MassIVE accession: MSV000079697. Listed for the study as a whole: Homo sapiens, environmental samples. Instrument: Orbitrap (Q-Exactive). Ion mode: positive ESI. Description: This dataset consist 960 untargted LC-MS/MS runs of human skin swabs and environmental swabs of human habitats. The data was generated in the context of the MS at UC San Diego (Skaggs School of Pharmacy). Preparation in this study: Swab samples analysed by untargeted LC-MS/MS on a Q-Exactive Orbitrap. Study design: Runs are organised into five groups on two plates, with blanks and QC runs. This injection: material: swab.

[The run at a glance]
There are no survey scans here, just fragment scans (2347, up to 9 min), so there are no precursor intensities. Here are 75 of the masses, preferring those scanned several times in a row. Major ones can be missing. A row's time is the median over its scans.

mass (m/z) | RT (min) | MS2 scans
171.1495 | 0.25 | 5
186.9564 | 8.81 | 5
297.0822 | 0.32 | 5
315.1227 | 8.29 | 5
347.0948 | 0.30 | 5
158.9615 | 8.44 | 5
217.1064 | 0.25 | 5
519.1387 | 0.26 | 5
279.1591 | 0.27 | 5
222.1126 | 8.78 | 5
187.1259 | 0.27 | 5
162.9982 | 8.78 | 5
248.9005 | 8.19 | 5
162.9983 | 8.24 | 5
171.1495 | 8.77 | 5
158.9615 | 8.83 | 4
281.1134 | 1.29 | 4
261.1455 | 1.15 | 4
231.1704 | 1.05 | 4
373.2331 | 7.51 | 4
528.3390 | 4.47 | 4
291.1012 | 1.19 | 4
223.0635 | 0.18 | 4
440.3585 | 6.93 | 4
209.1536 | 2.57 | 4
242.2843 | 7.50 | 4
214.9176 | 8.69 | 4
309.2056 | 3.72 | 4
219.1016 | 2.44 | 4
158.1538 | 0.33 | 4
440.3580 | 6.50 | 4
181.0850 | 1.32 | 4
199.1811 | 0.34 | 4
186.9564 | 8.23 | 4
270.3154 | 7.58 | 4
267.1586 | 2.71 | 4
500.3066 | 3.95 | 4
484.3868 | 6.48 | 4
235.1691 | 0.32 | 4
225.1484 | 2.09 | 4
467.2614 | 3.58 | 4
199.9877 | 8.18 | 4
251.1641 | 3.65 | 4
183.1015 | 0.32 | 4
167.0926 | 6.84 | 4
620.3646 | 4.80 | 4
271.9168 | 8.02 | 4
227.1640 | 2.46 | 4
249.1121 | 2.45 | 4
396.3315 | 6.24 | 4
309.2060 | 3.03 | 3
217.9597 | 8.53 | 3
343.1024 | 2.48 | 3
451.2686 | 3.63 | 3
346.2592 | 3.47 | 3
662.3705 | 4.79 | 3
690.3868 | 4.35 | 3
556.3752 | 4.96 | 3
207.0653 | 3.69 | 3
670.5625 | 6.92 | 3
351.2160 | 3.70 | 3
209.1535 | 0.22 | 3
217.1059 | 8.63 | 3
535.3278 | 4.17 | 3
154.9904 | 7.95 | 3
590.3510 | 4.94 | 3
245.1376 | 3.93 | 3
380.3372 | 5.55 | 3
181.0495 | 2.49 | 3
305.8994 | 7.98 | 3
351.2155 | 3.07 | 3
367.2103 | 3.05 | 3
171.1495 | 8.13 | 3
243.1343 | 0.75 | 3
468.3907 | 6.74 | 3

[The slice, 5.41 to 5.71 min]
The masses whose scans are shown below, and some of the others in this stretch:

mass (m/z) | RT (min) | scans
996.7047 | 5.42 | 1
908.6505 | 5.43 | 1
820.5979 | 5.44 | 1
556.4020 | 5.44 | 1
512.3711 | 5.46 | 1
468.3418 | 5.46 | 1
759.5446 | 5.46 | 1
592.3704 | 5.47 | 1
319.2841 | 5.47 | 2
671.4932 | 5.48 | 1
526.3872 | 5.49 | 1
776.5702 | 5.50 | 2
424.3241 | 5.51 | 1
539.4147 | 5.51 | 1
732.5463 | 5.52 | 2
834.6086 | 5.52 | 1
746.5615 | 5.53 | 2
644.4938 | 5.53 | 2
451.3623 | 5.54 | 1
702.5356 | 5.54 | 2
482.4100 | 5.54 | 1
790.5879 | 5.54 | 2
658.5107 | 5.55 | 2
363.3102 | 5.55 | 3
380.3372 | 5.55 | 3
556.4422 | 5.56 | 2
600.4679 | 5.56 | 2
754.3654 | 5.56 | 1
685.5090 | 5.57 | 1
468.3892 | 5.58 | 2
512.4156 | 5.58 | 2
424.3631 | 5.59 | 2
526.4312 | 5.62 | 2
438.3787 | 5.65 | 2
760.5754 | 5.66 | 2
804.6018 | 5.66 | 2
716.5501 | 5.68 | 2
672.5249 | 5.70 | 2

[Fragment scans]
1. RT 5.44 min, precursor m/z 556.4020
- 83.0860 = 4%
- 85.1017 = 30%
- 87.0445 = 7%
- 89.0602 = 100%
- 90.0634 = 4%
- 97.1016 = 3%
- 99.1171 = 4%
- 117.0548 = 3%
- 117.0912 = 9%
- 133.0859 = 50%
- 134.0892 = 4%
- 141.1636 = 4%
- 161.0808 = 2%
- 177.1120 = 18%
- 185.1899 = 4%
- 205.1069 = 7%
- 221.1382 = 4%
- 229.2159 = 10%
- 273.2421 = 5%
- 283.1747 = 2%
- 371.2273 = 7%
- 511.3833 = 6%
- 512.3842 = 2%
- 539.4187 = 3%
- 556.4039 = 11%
Low-mass fragments fit 133.0859 C6H13O3+, 117.0912 C6H13O2+, 89.0602 C4H9O2+, 87.0445 C4H7O2+, 85.1017 C6H13+. Possible markers: 133.0859 (polyethylene glycol unit), 89.0602 (polyethylene glycol unit).

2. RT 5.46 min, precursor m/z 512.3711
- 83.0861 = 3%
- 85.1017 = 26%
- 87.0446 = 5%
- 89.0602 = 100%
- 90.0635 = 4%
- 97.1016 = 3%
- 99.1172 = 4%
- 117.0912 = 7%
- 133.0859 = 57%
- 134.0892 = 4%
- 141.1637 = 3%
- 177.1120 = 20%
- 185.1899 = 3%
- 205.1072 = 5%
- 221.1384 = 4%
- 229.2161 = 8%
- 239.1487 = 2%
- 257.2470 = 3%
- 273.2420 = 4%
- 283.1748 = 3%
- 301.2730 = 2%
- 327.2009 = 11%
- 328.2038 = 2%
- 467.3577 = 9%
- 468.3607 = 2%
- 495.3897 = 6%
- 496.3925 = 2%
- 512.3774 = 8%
Low-mass fragments fit 133.0859 C6H13O3+, 117.0912 C6H13O2+, 89.0602 C4H9O2+, 87.0446 C4H7O2+, 85.1017 C6H13+. Possible markers: 133.0859 (polyethylene glycol unit), 89.0602 (polyethylene glycol unit). Formula candidates: C25H55NO7P+, score 0.49.

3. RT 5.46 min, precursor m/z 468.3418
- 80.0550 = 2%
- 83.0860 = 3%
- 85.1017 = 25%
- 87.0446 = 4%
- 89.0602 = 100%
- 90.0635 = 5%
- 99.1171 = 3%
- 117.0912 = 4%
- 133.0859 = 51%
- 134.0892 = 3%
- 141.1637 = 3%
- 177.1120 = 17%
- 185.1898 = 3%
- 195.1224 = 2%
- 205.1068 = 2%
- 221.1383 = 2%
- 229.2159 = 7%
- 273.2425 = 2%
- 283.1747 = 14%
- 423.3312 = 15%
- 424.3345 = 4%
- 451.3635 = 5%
Low-mass fragments fit 133.0859 C6H13O3+, 89.0602 C4H9O2+, 85.1017 C6H13+. Possible markers: 133.0859 (polyethylene glycol unit), 89.0602 (polyethylene glycol unit).

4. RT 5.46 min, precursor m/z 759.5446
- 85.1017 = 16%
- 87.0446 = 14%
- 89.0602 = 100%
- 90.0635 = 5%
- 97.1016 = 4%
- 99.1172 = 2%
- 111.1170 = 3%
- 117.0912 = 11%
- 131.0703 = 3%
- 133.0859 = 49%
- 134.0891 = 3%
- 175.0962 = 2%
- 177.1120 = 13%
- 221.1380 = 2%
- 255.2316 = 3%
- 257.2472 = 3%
Best ion formula, uncertain: C38H79O14+. Likely class: Organooxygen compounds.
Peak formulas, by exact mass: 177.1120 = C8H17O4+ | 133.0859 = C6H13O3+ | 117.0912 = C6H13O2+ | 89.0602 = C4H9O2+ | 87.0446 = C4H7O2+ | 85.1017 = C6H13+

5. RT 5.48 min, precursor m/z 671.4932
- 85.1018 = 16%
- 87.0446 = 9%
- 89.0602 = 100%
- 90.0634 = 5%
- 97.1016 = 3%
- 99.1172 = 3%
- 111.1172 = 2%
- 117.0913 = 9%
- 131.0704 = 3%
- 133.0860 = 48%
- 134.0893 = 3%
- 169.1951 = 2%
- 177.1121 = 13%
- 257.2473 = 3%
Best ion formula, uncertain: C34H71O12+. Likely class: Organooxygen compounds.
Peak formulas, by exact mass: 177.1121 = C8H17O4+ | 133.0860 = C6H13O3+ | 117.0913 = C6H13O2+ | 89.0602 = C4H9O2+ | 87.0446 = C4H7O2+ | 85.1018 = C6H13+

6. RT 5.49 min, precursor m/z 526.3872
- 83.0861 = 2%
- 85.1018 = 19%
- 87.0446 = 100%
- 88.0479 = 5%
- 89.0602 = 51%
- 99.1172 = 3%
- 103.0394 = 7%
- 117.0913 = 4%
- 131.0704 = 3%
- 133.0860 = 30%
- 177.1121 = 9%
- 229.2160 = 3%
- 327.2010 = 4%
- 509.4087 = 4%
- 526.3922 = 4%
Low-mass fragments fit 133.0860 C6H13O3+, 103.0394 C4H7O3+, 89.0602 C4H9O2+, 87.0446 C4H7O2+, 85.1018 C6H13+. Possible markers: 133.0860 (polyethylene glycol unit), 89.0602 (polyethylene glycol unit). Formula candidates: C26H57NO7P+, score 0.28.

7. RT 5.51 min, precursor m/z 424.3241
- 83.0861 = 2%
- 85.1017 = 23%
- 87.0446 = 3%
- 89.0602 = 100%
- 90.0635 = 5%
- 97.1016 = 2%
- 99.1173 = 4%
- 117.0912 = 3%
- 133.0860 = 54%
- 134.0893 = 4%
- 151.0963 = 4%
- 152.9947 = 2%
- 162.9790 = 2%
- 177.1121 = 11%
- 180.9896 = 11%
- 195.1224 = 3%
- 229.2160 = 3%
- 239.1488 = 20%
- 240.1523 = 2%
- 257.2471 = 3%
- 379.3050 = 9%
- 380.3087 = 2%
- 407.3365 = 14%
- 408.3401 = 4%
Best ion formula, uncertain: C21H46NO7+.
Possible structures for C21H42O7 [M+NH4]+ (probability): CCCCCCCCCCOCCOCCOCCOCCOCCOC=O (in silico) 0.13 | none of these 0.87
Peak formulas, by exact mass: 379.3050 = C20H43O6+ (CH3NO lost) | 239.1488 = C10H23O6+ (C11H23NO lost) | 177.1121 = C8H17O4+ | 133.0860 = C6H13O3+ | 89.0602 = C4H9O2+ | 85.1017 = C6H13+

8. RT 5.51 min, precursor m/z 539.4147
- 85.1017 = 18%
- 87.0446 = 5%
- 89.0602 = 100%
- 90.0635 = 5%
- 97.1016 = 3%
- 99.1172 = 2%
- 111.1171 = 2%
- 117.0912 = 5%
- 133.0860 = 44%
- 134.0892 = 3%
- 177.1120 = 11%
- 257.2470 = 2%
[M+H]+ of C28H58O9; probably Octaethylene glycol monododecyl ether, CCCCCCCCCCCCOCCOCCOCCOCCOCCOCCOCCOCCO or a near isomer. Likely class: Organooxygen compounds.
Peak formulas, by exact mass: 177.1120 = C8H17O4+ | 133.0860 = C6H13O3+ | 117.0912 = C6H13O2+ | 89.0602 = C4H9O2+ | 87.0446 = C4H7O2+ | 85.1017 = C6H13+

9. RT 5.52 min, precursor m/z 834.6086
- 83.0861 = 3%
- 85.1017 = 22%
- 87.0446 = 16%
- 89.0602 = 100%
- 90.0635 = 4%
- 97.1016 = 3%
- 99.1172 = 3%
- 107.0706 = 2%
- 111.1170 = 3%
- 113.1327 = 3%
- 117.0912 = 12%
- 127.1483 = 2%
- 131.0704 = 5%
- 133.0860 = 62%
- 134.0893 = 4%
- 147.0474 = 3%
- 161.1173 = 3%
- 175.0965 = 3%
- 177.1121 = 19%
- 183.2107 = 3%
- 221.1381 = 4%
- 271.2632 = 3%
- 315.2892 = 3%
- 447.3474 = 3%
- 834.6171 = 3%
Best ion formula, uncertain: C48H84NO10+. This spectrum alone may not be enough to confirm it.
Peak formulas, by exact mass: 834.6171 = C48H84NO10+ precursor | 131.0704 = C6H11O3+ | 117.0912 = C6H13O2+ | 87.0446 = C4H7O2+ | 85.1017 = C6H13+

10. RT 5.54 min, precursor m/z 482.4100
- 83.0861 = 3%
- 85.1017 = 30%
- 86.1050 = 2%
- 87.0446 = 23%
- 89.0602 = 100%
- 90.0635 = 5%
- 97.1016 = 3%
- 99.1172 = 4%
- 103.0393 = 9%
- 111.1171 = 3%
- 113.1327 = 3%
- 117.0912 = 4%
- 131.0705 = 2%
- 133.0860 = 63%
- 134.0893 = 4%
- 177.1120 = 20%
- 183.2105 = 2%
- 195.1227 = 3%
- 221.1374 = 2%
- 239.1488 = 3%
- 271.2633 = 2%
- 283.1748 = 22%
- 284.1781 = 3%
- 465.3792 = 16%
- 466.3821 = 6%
Low-mass fragments fit 133.0860 C6H13O3+, 103.0393 C4H7O3+, 89.0602 C4H9O2+, 87.0446 C4H7O2+, 85.1017 C6H13+. Possible markers: 133.0860 (polyethylene glycol unit), 89.0602 (polyethylene glycol unit).

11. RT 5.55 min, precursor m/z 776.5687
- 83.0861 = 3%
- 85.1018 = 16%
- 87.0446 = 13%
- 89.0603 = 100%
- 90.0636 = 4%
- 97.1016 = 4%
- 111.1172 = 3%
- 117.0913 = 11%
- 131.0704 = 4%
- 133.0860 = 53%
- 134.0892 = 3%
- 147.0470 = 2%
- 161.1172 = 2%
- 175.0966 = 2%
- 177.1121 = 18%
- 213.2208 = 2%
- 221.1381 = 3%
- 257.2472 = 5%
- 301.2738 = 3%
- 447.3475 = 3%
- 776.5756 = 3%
Best ion formula, uncertain: C38H82NO14+. Likely class: Organooxygen compounds.
Possible structures for C38H78O14 [M+NH4]+ (probability): CCCCCCCCCCCCOCCOCCOCCOCCOCCOCCOCCOCCOCCOCCOCCOCCOCCO 0.42 | none of these 0.58
Peak formulas, by exact mass: 776.5756 = C38H82NO14+ precursor | 257.2472 = C16H33O2+ | 177.1121 = C8H17O4+ | 133.0860 = C6H13O3+ | 131.0704 = C6H11O3+ | 117.0913 = C6H13O2+ | 97.1016 = C7H13+ | 89.0603 = C4H9O2+ | 87.0446 = C4H7O2+ | 85.1018 = C6H13+

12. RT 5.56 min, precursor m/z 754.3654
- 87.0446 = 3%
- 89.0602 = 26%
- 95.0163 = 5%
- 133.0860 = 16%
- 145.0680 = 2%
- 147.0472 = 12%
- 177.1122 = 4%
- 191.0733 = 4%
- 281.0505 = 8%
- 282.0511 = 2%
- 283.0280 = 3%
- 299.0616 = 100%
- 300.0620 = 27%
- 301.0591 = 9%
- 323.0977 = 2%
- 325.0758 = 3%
Reads as siloxane background ion.

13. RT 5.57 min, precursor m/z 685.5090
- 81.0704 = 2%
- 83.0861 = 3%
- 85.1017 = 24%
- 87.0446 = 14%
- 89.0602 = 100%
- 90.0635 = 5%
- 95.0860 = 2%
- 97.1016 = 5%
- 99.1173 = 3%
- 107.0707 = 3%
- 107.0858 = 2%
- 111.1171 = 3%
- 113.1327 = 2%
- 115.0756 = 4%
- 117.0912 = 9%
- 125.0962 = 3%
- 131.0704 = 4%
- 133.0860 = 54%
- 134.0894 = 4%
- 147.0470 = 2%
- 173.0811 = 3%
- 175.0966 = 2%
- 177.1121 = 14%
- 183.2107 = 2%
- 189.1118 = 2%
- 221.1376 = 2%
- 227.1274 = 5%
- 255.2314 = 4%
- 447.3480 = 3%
Best ion formula, uncertain: C35H73O12+. Another ion of the same compound would help confirm this.
Peak formulas, by exact mass: 227.1274 = C12H19O4+ | 177.1121 = C8H17O4+ | 133.0860 = C6H13O3+ | 117.0912 = C6H13O2+ | 115.0756 = C6H11O2+ | 97.1016 = C7H13+ | 89.0602 = C4H9O2+ | 87.0446 = C4H7O2+ | 85.1017 = C6H13+

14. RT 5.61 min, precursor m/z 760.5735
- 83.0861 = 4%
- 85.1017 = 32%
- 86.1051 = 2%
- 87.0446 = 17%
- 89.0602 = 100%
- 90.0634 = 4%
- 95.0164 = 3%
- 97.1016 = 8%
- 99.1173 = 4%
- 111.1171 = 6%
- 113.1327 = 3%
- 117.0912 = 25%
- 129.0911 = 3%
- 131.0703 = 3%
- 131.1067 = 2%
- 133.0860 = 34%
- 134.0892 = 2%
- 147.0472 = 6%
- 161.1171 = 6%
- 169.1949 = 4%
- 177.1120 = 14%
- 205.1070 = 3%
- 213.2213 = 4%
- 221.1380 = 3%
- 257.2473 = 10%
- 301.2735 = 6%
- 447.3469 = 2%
Tentatively CCCCCCCCCCCCCCOCCOCCOCCOCCOCCOCCOCCOCCOCCOCCOCCOCCO or a related isomer (C38H78O13, [M+NH4]+). Likely class: Organooxygen compounds.
Peak formulas, by exact mass: 301.2735 = C18H37O3+ | 257.2473 = C16H33O2+ | 177.1120 = C8H17O4+ | 161.1171 = C8H17O3+ | 133.0860 = C6H13O3+ | 117.0912 = C6H13O2+ | 111.1171 = C8H15+ | 99.1173 = C7H15+ | 97.1016 = C7H13+ | 89.0602 = C4H9O2+ | 87.0446 = C4H7O2+ | 85.1017 = C6H13+

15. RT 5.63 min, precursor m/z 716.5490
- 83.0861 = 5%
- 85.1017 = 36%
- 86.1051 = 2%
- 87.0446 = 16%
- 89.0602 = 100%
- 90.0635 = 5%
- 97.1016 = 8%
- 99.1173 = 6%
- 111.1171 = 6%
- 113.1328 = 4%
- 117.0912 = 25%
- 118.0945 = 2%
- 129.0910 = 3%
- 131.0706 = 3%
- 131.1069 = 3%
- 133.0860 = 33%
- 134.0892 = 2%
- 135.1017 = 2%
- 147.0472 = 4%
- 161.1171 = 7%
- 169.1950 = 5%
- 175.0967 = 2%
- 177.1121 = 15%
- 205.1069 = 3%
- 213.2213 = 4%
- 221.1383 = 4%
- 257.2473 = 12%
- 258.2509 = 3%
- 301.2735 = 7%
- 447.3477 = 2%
Tentatively CCCCCCCCCCCCCCOCCOCCOCCOCCOCCOCCOCCOCCOCCOCCOCCO or a related isomer (C36H74O12, [M+NH4]+). Likely class: Organooxygen compounds.
Peak formulas, by exact mass: 301.2735 = C18H37O3+ | 257.2473 = C16H33O2+ | 177.1121 = C8H17O4+ | 169.1950 = C12H25+ | 161.1171 = C8H17O3+ | 133.0860 = C6H13O3+ | 117.0912 = C6H13O2+ | 113.1328 = C8H17+ | 111.1171 = C8H15+ | 99.1173 = C7H15+ | 97.1016 = C7H13+ | 89.0602 = C4H9O2+ | 87.0446 = C4H7O2+ | 85.1017 = C6H13+ | 83.0861 = C6H11+

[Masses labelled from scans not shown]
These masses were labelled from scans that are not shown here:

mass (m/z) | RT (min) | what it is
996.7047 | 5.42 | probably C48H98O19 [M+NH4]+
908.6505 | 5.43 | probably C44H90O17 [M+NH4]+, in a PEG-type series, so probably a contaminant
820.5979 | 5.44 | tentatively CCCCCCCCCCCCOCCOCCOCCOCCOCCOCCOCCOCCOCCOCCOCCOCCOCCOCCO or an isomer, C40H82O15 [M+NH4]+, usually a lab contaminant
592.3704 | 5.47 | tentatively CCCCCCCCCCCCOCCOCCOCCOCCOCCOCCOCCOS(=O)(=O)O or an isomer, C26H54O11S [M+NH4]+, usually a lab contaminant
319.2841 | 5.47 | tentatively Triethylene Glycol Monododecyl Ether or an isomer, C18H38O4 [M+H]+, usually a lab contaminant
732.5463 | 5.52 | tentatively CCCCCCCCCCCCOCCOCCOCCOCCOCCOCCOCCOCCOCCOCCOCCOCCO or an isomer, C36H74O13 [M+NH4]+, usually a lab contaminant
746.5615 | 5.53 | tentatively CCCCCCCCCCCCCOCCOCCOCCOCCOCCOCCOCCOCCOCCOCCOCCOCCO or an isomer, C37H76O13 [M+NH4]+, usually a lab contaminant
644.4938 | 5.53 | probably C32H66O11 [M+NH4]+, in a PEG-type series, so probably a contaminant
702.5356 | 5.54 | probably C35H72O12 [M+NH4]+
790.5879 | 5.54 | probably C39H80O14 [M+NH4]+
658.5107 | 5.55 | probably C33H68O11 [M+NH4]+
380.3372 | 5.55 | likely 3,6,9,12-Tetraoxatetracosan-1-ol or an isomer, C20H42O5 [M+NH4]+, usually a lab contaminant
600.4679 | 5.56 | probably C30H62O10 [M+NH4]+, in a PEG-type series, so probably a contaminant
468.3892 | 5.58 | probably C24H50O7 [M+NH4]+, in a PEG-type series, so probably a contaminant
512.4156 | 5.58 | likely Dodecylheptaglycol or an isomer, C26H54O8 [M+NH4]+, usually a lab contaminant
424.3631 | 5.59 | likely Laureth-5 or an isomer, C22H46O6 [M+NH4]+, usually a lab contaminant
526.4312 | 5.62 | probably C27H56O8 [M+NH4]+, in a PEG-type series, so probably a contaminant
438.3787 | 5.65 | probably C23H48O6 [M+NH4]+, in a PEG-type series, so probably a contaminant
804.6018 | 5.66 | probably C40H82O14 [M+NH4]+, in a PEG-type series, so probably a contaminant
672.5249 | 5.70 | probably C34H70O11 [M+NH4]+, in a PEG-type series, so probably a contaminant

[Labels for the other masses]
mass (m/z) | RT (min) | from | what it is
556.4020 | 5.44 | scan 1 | not assigned
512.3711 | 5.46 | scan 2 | not assigned
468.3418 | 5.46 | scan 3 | not assigned
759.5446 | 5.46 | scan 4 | tentatively C38H79O14+, in a PEG-type series, so probably a contaminant
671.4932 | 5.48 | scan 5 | tentatively C34H71O12+, in a PEG-type series, so probably a contaminant
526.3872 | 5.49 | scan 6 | not assigned
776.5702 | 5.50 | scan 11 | tentatively C38H82NO14+, in a PEG-type series, so probably a contaminant
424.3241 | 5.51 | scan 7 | tentatively C21H46NO7+
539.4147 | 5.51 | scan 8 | likely Octaethylene glycol monododecyl ether or an isomer, C28H58O9 [M+H]+, usually a lab contaminant
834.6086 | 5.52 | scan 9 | tentatively C48H84NO10+
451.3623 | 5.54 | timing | probably [M+H]+ of the molecule that gives 468.3892 (C24H50O7), in a PEG-type series, so probably a contaminant
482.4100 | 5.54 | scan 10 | not assigned
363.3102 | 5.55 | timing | probably [M+H]+ of the molecule that gives 380.3372 (likely 3,6,9,12-Tetraoxatetracosan-1-ol or an isomer), usually a lab contaminant
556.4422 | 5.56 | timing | probably [M+NH4]+ of the molecule that gives 539.4147 (likely Octaethylene glycol monododecyl ether or an isomer), usually a lab contaminant
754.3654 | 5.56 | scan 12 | probably a siloxane background ion
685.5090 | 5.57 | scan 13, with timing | probably [M+H]+ of the molecule that gives 702.5356 (C35H72O12)
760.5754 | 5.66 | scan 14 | tentatively CCCCCCCCCCCCCCOCCOCCOCCOCCOCCOCCOCCOCCOCCOCCOCCOCCO or an isomer, C38H78O13 [M+NH4]+, usually a lab contaminant
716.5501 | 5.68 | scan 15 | tentatively CCCCCCCCCCCCCCOCCOCCOCCOCCOCCOCCOCCOCCOCCOCCOCCO or an isomer, C36H74O12 [M+NH4]+, usually a lab contaminant

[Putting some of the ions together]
- At 5.51 min, 2 masses probably come from one molecule, likely Octaethylene glycol monododecyl ether or an isomer (C28H58O9), usually a lab contaminant: 539.4147 [M+H]+ and 556.4422 [M+NH4]+.
- At 5.54 min, 2 masses probably come from one molecule, C35H72O12: 702.5356 [M+NH4]+ and 685.5090 [M+H]+.
- At 5.55 min, 2 masses probably come from one molecule, likely 3,6,9,12-Tetraoxatetracosan-1-ol or an isomer (C20H42O5), usually a lab contaminant: 380.3372 [M+NH4]+ and 363.3102 [M+H]+.
- At 5.58 min, 2 masses probably come from one molecule, C24H50O7, in a PEG-type series, so probably a contaminant: 468.3892 [M+NH4]+ and 451.3623 [M+H]+.